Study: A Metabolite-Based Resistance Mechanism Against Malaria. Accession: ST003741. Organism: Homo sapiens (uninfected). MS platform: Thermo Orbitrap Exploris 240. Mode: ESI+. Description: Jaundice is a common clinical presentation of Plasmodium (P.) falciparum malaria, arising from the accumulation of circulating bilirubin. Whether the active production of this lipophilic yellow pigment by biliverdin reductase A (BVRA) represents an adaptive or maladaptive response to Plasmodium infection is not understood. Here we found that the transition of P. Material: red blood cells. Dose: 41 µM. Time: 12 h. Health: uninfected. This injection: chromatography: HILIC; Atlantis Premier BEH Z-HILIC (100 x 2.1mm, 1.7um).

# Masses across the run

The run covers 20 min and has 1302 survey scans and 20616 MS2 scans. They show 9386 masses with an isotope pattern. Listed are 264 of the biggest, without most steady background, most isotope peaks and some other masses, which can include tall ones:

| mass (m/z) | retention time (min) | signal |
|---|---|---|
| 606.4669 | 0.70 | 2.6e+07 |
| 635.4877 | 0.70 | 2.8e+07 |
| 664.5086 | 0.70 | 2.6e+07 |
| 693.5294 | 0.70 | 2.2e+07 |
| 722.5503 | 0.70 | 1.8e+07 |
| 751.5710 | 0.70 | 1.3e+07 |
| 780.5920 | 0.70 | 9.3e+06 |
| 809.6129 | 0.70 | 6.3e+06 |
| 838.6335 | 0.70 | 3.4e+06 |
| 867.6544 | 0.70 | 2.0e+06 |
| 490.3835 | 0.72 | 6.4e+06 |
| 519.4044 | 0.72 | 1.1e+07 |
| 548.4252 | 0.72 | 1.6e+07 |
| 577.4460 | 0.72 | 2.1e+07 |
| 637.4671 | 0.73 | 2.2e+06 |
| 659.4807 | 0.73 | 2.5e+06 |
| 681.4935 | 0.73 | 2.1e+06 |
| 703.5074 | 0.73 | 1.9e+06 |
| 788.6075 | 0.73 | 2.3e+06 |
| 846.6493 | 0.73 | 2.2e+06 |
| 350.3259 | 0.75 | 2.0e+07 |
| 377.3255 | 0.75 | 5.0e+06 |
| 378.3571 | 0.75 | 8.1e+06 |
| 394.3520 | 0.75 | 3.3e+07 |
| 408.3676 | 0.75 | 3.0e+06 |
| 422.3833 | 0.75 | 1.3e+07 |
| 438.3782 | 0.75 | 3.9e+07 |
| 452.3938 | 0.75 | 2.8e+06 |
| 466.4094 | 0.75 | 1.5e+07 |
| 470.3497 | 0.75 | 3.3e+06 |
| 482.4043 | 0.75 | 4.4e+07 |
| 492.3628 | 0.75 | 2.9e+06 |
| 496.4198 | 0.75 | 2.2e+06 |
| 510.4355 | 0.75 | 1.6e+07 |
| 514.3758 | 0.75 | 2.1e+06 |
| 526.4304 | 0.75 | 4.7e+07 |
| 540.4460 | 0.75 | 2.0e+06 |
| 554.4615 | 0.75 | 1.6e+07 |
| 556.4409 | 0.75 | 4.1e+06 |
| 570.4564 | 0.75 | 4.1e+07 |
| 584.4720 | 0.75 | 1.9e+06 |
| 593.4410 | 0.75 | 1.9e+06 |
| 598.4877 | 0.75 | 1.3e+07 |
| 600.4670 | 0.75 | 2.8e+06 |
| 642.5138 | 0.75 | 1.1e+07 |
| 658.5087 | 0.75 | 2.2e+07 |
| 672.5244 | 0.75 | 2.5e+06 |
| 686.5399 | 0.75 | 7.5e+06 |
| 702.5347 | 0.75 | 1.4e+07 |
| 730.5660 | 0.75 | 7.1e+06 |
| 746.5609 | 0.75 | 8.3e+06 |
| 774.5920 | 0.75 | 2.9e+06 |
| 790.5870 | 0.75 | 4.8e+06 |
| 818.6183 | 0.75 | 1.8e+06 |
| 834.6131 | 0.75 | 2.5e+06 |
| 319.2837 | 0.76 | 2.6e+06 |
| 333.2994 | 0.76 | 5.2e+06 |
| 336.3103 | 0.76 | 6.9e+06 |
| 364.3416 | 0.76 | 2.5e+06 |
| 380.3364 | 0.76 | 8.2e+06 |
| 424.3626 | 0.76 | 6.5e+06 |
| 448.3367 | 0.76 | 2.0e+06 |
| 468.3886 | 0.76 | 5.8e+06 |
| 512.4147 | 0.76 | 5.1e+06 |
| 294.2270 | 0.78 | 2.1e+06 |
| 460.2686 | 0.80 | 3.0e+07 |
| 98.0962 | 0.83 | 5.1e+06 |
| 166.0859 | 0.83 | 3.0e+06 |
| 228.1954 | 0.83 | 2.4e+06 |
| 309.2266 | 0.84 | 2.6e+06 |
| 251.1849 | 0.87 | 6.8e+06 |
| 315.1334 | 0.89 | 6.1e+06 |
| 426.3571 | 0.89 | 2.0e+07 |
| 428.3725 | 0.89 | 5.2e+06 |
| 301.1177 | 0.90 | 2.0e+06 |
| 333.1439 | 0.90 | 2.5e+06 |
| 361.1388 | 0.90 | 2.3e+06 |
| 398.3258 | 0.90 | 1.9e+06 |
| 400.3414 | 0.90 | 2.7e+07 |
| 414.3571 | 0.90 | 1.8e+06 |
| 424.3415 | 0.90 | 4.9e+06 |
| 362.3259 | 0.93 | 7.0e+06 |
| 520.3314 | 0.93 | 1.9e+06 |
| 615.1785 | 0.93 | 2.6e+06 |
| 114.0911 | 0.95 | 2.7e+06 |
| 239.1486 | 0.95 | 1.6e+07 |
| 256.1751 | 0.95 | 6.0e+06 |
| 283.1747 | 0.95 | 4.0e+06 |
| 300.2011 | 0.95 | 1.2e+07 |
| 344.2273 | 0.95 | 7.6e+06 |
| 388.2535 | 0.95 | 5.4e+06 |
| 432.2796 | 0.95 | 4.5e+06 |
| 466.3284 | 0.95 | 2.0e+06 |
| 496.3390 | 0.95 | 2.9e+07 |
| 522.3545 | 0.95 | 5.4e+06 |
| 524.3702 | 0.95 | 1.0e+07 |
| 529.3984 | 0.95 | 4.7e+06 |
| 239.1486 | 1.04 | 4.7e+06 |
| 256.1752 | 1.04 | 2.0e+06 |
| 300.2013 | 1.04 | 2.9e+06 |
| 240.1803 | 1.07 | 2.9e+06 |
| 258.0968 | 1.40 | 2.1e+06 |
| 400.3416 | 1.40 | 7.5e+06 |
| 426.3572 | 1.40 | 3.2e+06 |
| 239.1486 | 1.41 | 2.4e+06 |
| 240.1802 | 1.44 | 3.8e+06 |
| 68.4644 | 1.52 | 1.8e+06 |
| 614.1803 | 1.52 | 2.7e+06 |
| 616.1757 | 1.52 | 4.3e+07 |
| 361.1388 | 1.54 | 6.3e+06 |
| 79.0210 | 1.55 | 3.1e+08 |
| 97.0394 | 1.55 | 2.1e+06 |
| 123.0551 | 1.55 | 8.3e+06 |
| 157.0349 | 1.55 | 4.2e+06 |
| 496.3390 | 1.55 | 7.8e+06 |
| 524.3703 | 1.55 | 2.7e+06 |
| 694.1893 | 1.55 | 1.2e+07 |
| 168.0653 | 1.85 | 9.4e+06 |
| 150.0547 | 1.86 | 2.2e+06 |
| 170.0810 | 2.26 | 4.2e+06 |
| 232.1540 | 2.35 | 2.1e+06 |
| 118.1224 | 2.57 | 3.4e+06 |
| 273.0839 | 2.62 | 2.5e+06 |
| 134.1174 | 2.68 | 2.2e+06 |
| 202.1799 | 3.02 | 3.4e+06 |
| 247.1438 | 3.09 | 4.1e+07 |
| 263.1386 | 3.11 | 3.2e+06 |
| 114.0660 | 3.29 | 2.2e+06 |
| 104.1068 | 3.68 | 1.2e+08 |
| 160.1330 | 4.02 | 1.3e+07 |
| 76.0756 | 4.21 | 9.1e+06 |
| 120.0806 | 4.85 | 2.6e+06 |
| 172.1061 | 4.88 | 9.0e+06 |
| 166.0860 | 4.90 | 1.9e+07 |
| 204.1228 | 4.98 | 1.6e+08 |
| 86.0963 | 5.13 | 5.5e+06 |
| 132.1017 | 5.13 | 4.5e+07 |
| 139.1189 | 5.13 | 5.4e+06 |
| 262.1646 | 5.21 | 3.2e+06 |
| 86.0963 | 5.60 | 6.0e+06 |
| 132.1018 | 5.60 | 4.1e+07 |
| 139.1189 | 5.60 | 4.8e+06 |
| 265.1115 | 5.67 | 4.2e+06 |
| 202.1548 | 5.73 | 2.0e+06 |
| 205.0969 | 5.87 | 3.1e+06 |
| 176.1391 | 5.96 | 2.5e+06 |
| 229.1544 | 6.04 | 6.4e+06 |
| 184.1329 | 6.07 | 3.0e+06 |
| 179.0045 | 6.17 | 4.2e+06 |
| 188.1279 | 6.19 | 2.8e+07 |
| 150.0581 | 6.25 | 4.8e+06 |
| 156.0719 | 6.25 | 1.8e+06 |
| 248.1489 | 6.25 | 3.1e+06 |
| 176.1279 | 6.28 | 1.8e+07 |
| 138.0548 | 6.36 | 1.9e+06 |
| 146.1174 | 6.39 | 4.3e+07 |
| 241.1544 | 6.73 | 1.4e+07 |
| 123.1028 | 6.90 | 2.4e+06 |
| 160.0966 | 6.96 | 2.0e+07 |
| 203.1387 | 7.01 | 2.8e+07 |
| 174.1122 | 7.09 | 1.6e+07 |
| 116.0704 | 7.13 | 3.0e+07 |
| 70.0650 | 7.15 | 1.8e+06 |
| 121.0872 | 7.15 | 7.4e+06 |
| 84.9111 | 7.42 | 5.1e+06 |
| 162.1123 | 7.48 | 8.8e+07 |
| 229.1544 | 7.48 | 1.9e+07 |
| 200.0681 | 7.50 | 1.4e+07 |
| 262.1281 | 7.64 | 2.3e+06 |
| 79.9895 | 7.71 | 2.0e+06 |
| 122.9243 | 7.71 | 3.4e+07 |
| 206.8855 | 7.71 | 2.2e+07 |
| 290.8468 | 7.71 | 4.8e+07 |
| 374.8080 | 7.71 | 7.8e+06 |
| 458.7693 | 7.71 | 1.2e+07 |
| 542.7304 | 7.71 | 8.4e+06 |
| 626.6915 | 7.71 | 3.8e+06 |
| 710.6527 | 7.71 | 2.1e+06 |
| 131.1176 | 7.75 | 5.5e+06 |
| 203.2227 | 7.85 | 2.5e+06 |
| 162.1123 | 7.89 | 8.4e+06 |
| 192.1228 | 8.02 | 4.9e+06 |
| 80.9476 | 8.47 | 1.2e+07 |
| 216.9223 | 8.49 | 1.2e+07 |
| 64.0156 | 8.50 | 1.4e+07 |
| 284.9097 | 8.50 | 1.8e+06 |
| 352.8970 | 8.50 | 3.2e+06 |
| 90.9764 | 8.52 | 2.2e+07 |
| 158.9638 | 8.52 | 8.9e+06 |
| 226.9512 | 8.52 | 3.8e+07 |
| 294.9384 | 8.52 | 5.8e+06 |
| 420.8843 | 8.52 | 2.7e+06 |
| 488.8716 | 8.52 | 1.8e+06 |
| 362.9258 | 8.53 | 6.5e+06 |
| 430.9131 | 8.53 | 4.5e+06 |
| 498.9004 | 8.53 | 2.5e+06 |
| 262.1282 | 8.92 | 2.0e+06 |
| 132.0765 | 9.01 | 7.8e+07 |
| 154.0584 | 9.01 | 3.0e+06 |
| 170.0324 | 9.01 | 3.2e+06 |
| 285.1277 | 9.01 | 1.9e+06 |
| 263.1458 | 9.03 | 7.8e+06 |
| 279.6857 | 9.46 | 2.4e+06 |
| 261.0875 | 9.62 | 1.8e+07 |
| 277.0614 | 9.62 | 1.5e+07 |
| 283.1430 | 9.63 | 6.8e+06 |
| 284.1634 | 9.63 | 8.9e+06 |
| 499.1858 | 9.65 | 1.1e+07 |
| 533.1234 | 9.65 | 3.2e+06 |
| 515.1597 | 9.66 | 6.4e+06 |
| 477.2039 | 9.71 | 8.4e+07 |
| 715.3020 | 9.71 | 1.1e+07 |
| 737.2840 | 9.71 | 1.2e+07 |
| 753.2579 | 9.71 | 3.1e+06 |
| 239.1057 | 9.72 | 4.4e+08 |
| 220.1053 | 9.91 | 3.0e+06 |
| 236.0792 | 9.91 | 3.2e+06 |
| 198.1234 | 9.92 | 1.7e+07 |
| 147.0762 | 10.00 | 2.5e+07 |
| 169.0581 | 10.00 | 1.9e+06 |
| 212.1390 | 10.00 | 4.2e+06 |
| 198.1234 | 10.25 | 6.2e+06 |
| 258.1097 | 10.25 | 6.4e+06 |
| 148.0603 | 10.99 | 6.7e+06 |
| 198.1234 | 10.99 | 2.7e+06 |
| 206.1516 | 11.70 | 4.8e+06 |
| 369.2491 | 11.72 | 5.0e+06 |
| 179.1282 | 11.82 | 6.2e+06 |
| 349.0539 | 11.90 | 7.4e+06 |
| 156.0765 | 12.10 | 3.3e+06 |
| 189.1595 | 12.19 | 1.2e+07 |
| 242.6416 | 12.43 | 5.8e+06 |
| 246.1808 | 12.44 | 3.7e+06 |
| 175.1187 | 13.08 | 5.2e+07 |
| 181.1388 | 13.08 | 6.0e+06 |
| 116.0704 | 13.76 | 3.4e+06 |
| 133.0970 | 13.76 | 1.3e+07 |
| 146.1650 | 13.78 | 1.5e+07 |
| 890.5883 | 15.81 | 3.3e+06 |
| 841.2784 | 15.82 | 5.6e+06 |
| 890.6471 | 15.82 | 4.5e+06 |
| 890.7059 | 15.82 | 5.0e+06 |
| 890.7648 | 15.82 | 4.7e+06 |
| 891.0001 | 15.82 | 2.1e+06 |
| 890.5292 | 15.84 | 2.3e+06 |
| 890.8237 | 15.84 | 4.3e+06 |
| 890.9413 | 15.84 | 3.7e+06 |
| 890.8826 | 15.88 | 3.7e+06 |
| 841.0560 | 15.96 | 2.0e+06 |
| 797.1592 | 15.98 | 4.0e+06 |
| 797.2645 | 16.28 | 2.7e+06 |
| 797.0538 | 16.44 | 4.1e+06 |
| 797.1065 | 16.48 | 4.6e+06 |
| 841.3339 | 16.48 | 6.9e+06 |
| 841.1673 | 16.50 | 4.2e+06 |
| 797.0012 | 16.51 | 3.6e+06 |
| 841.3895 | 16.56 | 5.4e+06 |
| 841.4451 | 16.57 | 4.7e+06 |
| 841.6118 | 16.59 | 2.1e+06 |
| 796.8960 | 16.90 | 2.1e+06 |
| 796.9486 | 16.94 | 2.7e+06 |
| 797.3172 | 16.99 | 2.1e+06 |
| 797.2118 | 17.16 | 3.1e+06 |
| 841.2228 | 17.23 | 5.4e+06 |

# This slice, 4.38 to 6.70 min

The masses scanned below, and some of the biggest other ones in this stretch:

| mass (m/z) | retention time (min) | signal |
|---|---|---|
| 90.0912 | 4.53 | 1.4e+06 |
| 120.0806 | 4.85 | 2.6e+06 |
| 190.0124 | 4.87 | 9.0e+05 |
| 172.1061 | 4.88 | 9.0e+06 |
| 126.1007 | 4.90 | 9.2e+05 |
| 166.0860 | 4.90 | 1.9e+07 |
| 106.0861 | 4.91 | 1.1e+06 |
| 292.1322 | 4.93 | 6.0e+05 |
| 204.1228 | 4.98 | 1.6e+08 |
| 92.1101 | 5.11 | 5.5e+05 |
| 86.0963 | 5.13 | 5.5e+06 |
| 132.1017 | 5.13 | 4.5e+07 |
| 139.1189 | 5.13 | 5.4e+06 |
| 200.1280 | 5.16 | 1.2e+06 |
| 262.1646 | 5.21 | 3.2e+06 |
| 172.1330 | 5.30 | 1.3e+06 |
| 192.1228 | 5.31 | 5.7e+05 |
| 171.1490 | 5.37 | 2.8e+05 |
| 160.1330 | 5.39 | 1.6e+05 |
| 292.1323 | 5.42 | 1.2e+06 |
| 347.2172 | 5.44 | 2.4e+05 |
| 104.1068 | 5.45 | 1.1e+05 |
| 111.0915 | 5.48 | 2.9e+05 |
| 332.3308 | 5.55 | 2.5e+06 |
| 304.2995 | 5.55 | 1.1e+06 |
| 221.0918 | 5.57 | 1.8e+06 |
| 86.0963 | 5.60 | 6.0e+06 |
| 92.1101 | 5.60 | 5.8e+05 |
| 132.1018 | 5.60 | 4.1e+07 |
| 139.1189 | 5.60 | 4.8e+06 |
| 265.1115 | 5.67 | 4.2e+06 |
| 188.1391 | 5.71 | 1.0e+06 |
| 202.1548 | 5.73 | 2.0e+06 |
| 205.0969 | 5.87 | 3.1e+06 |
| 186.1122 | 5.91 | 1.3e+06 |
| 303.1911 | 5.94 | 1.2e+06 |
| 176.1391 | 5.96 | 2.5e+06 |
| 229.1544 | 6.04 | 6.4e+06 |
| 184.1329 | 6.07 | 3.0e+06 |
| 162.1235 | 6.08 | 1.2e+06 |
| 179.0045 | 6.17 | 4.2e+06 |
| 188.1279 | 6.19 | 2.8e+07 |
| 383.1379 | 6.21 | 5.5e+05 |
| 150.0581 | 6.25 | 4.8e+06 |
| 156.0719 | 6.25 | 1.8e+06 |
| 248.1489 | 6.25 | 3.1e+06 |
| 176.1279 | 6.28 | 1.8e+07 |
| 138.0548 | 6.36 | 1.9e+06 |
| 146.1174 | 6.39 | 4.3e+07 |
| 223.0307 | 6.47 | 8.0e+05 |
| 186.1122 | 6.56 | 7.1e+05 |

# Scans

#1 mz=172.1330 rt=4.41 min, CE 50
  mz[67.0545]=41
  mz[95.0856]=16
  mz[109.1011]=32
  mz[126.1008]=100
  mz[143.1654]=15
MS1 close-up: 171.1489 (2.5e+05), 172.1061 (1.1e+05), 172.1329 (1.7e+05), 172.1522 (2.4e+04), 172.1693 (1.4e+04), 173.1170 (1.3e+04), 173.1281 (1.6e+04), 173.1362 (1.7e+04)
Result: The ion is C9H18NO2+. Some main peaks are unassigned, so the spectrum may be mixed.

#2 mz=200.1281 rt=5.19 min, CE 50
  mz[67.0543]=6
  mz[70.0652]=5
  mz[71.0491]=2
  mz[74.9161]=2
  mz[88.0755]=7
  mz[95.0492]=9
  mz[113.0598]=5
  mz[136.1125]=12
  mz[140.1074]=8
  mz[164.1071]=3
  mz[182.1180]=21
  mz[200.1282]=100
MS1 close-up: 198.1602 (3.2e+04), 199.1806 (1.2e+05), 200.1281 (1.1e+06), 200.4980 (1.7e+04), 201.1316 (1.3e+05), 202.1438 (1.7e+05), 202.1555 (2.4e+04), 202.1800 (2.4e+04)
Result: Ion C10H18NO3+, likely [M+H]+ of C10H17NO3; structure open. Estimated probability 0.98.
Fragment ions: 67.0543 C5H7+; 70.0652 C4H8N+; 71.0491 C4H7O+; 88.0755 C4H10NO+; 95.0492 C6H7O+; 113.0598 C6H9O2+; 136.1125 C9H14N+; 140.1074 C8H14NO+; 164.1071 C10H14NO+; 182.1180 C10H16NO2+; 200.1282 C10H18NO3+ precursor

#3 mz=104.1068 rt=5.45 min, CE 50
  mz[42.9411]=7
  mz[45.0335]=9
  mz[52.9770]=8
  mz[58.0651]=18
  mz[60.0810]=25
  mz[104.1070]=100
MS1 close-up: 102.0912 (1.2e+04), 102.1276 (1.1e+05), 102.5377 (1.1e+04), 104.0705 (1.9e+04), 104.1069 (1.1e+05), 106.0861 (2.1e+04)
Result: The ion is C5H14NO+. Estimated probability 1.00. Likely class: Organonitrogen compounds.
Fragment ions: 45.0335 C2H5O+; 58.0651 C3H8N+; 60.0810 C3H10N+; 104.1070 C5H14NO+ precursor

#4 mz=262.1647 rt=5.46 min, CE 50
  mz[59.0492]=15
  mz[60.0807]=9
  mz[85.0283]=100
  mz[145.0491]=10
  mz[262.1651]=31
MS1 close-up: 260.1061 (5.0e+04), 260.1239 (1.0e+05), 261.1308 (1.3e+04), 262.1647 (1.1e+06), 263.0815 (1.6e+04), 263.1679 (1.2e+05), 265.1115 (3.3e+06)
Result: acylcarnitine; CAR 5:0;O; C12H23NO5; [M+H]+. The places of the oxygens and of any double bond are not determined.
Fragment ions: 59.0492 C3H7O+; 60.0807 C3H10N+; 85.0283 C4H5O2+; 145.0491 C6H9O4+; 262.1651 C12H24NO5+ precursor

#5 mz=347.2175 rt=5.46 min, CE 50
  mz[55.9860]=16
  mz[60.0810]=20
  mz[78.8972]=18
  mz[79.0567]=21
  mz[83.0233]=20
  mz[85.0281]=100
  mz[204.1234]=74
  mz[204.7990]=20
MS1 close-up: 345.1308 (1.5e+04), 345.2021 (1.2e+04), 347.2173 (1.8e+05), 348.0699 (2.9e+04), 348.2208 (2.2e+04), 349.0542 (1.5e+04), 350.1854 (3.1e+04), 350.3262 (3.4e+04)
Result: The ion is C16H31N2O6+. Estimated probability 0.98.
Fragment ions: 60.0810 C3H10N+; 83.0233 C3H3N2O+; 85.0281 C4H5O2+; 204.1234 C9H18NO4+

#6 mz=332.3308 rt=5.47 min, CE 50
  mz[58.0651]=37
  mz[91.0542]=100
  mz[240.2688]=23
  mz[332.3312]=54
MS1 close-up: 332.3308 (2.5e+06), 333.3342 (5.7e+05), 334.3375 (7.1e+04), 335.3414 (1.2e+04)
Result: The ion is C23H42N+. Estimated probability 1.00. Likely class: Benzene and substituted derivatives.
Fragment ions: 58.0651 C3H8N+; 91.0542 C7H7+; 240.2688 C16H34N+; 332.3312 C23H42N+ precursor

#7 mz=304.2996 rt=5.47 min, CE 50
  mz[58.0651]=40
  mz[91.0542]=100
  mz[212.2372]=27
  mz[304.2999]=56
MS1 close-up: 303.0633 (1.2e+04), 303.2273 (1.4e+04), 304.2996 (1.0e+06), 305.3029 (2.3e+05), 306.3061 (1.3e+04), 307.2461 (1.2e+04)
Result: [M]+ of C21H38N: Benzododecinium, CCCCCCCCCCCC[N+](C)(C)Cc1ccccc1, or an isomer much like it. Estimated probability 0.97. Likely class: Benzene and substituted derivatives.
Fragment ions: 58.0651 C3H8N+; 91.0542 C7H7+; 212.2372 C14H30N+; 304.2999 C21H38N+ precursor

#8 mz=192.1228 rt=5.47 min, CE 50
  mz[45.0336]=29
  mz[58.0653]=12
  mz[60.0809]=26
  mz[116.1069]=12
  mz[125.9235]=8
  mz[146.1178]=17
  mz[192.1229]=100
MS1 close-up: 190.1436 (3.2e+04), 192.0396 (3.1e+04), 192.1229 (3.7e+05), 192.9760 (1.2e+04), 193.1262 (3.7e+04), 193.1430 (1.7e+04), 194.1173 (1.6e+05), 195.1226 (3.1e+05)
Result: The ion is C8H18NO4+. Estimated probability 1.00.
Fragment ions: 45.0336 C2H5O+; 58.0653 C3H8N+; 60.0809 C3H10N+; 116.1069 C6H14NO+; 146.1178 C7H16NO2+; 192.1229 C8H18NO4+ precursor

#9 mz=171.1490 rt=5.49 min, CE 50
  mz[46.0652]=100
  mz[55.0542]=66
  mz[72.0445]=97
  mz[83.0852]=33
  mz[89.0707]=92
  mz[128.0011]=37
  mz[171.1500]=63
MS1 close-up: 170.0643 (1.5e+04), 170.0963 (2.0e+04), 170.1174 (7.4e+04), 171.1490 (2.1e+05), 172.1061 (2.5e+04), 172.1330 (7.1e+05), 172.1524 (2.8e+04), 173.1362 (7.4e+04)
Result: [M+H]+ of C9H18N2O: 3-Cyclohexyl-1,1-dimethylurea, CN(C)C(=O)NC1CCCCC1. Estimated probability 0.92. Likely class: Organic carbonic acids and derivatives.
Fragment ions: 46.0652 C2H8N+; 55.0542 C4H7+; 72.0445 C3H6NO+; 83.0852 C6H11+ from *C1CCCCC1; 89.0707 C3H9N2O+; 171.1500 C9H19N2O+ precursor
Structure candidates for C9H18N2O [M+H]+, most likely first: 3-Cyclohexyl-1,1-dimethylurea, CN(C)C(=O)NC1CCCCC1 0.92; something else 0.08

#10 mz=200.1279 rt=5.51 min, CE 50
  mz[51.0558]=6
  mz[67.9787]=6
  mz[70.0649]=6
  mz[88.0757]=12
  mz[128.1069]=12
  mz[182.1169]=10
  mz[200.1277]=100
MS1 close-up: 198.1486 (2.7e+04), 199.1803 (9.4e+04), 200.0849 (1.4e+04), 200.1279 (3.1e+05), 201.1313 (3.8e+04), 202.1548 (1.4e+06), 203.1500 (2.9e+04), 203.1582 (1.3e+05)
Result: The ion is C10H18NO3+. Estimated probability 0.98.
Fragment ions: 70.0649 C4H8N+; 88.0757 C4H10NO+; 128.1069 C7H14NO+; 182.1169 C10H16NO2+; 200.1277 C10H18NO3+ precursor

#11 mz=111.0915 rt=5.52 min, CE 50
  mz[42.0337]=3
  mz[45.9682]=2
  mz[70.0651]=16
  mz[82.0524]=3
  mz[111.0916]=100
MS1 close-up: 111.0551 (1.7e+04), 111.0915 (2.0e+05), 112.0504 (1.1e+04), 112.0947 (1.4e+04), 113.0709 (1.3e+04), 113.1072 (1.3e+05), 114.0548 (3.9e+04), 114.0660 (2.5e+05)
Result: The ion is C6H11N2+. Estimated probability 0.98.
Fragment ions: 42.0337 C2H4N+; 70.0651 C4H8N+; 111.0916 C6H11N2+ precursor

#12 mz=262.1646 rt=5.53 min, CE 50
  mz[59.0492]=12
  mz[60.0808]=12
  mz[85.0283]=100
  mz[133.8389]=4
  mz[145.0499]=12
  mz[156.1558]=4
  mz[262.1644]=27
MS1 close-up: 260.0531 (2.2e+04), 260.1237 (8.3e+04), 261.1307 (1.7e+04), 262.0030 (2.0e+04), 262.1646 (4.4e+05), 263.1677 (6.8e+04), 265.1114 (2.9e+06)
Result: Level 3: CAR 5:0;O | C12H23NO5 | [M+H]+. The places of the oxygens and of any double bond are not determined.
Fragment ions: 59.0492 C3H7O+; 60.0808 C3H10N+; 85.0283 C4H5O2+; 145.0499 C6H9O4+; 262.1644 C12H24NO5+ precursor

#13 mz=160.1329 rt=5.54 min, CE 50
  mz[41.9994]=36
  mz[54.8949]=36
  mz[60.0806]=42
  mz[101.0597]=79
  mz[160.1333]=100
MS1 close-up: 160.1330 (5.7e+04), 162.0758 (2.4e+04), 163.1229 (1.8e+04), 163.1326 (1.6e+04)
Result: The ion is C8H18NO2+. Estimated probability 1.00.
Fragment ions: 60.0806 C3H10N+; 101.0597 C5H9O2+; 160.1333 C8H18NO2+ precursor

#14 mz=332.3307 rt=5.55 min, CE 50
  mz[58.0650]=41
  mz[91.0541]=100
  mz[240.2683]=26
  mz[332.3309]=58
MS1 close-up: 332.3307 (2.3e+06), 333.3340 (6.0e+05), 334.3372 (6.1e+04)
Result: [M]+ of C23H42N: Benzyl-dimethyl-tetradecylammonium, CCCCCCCCCCCCCC[N+](C)(C)Cc1ccccc1, or an isomer much like it. Estimated probability 0.97. Likely class: Benzene and substituted derivatives.
Fragment ions: 58.0650 C3H8N+; 91.0541 C7H7+; 240.2683 C16H34N+; 332.3309 C23H42N+ precursor

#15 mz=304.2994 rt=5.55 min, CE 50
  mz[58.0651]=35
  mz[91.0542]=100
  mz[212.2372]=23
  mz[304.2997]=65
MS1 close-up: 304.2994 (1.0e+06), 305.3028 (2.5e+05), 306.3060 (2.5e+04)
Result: The ion is C21H38N+. Estimated probability 1.00. Likely class: Benzene and substituted derivatives.
Fragment ions: 58.0651 C3H8N+; 91.0542 C7H7+; 212.2372 C14H30N+; 304.2997 C21H38N+ precursor

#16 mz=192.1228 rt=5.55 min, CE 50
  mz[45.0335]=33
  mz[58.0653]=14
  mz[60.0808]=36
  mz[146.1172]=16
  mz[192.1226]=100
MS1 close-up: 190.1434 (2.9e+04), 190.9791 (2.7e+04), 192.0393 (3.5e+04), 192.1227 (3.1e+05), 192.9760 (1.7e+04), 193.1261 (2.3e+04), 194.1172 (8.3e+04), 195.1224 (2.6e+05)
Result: The ion is C8H18NO4+. Estimated probability 1.00.
Fragment ions: 45.0335 C2H5O+; 58.0653 C3H8N+; 60.0808 C3H10N+; 146.1172 C7H16NO2+; 192.1226 C8H18NO4+ precursor

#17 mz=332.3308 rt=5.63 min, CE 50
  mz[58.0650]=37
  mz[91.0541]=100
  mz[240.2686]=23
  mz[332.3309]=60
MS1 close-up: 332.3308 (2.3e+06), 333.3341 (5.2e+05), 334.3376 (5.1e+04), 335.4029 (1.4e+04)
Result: [M]+ of C23H42N: Benzyl-dimethyl-tetradecylammonium, CCCCCCCCCCCCCC[N+](C)(C)Cc1ccccc1, or an isomer much like it. Estimated probability 0.97. Likely class: Benzene and substituted derivatives.
Fragment ions: 58.0650 C3H8N+; 91.0541 C7H7+; 240.2686 C16H34N+; 332.3309 C23H42N+ precursor

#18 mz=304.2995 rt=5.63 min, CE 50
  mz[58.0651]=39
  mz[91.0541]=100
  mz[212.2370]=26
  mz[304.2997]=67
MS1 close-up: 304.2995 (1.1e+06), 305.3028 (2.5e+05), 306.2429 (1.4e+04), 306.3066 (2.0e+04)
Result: [M]+ of C21H38N: Benzododecinium, CCCCCCCCCCCC[N+](C)(C)Cc1ccccc1, or an isomer much like it. Estimated probability 0.97. Likely class: Benzene and substituted derivatives.
Fragment ions: 58.0651 C3H8N+; 91.0541 C7H7+; 212.2370 C14H30N+; 304.2997 C21H38N+ precursor

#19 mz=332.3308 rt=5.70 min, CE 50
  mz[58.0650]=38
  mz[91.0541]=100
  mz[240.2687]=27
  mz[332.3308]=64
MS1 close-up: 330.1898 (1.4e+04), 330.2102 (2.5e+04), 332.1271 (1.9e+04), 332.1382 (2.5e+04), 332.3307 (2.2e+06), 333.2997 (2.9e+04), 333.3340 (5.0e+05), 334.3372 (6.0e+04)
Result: [M]+ of C23H42N: Benzyl-dimethyl-tetradecylammonium, CCCCCCCCCCCCCC[N+](C)(C)Cc1ccccc1, or an isomer much like it. Estimated probability 0.97. Likely class: Benzene and substituted derivatives.
Fragment ions: 58.0650 C3H8N+; 91.0541 C7H7+; 240.2687 C16H34N+; 332.3308 C23H42N+ precursor

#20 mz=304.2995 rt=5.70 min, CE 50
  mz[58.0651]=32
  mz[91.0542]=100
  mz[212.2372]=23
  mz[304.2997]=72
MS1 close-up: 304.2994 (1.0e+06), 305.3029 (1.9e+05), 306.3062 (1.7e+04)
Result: [M]+ of C21H38N: Benzododecinium, CCCCCCCCCCCC[N+](C)(C)Cc1ccccc1, or an isomer much like it. Estimated probability 0.97. Likely class: Benzene and substituted derivatives.
Fragment ions: 58.0651 C3H8N+; 91.0542 C7H7+; 212.2372 C14H30N+; 304.2997 C21H38N+ precursor

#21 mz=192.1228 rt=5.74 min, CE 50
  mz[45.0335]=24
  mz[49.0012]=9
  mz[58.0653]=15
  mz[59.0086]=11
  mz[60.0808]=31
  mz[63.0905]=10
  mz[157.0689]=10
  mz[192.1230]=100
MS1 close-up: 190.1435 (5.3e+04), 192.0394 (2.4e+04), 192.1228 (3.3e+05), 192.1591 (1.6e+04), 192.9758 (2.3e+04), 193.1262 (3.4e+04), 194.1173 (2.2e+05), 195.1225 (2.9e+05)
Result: The ion is C8H18NO4+. Estimated probability 1.00.
Fragment ions: 45.0335 C2H5O+; 58.0653 C3H8N+; 60.0808 C3H10N+; 192.1230 C8H18NO4+ precursor

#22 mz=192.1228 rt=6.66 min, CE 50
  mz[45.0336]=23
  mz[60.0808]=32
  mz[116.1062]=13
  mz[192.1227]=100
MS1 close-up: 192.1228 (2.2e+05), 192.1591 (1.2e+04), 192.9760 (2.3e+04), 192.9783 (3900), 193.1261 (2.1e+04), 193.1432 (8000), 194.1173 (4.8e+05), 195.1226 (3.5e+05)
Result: The ion is C8H18NO4+. Estimated probability 0.99.
Fragment ions: 45.0336 C2H5O+; 60.0808 C3H10N+; 116.1062 C6H14NO+; 192.1227 C8H18NO4+ precursor
Structure candidates for C8H18NO4 [M]+, most likely first: C[N+](C)(C)CC(O)COC(=O)CO (in silico) 0.05; C[N+](C)(C)CC(O)COCC(=O)O (in silico) 0.04; COC(=O)OCC(O)C[N+](C)(C)C (in silico) 0.03; something else 0.88

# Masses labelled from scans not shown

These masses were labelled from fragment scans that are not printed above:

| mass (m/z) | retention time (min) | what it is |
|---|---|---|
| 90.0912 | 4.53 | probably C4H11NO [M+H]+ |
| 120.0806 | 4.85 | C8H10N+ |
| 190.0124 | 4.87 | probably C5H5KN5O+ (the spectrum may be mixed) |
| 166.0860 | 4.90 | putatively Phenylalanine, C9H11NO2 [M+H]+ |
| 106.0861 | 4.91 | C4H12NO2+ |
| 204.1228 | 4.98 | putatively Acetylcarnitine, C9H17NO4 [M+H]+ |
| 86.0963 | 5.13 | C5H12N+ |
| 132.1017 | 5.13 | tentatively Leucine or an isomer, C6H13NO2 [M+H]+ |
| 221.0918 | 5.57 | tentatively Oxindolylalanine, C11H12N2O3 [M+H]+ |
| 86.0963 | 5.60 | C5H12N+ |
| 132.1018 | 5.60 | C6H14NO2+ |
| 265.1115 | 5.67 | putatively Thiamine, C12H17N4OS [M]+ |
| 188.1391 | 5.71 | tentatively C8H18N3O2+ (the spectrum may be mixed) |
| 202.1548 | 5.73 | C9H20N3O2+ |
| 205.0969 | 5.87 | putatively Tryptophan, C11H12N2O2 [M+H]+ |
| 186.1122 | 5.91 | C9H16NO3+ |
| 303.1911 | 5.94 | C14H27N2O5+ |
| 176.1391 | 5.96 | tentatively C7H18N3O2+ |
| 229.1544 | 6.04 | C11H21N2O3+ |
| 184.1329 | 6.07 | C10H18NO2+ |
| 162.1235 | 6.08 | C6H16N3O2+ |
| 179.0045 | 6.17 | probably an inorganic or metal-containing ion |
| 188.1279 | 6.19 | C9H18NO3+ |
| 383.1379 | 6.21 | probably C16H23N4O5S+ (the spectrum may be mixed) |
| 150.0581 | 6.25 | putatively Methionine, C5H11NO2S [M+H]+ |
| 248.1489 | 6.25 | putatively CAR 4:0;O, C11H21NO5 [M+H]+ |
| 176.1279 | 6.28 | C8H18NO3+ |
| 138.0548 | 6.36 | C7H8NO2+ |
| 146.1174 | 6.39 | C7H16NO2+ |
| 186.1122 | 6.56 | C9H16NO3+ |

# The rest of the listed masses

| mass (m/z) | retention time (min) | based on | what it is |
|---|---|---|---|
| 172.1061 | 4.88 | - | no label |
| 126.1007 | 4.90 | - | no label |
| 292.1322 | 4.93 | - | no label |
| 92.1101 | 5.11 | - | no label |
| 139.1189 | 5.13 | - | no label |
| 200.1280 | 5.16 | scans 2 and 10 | probably C10H17NO3 [M+H]+ |
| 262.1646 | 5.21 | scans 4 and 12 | CAR 5:0;O, C12H23NO5 [M+H]+ |
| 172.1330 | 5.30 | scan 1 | probably C9H18NO2+ (the spectrum may be mixed) |
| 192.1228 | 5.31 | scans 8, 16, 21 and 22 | C8H18NO4+ |
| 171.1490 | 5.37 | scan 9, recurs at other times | 3-Cyclohexyl-1,1-dimethylurea, C9H18N2O [M+H]+ (perhaps background, or a peak's tail) |
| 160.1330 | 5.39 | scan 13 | C8H18NO2+ |
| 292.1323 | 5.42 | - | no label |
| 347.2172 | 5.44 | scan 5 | C16H31N2O6+ |
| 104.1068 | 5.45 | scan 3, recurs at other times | C5H14NO+ (perhaps background, or a peak's tail) |
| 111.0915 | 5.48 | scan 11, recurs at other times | C6H11N2+ (perhaps background, or a peak's tail) |
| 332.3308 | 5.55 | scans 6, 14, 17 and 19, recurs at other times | Benzyl-dimethyl-tetradecylammonium or an isomer, C23H42N [M]+, usually a lab contaminant (perhaps background, or a peak's tail) |
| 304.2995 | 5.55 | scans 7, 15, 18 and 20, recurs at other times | Benzododecinium or an isomer, C21H38N [M]+, usually a lab contaminant (perhaps background, or a peak's tail) |
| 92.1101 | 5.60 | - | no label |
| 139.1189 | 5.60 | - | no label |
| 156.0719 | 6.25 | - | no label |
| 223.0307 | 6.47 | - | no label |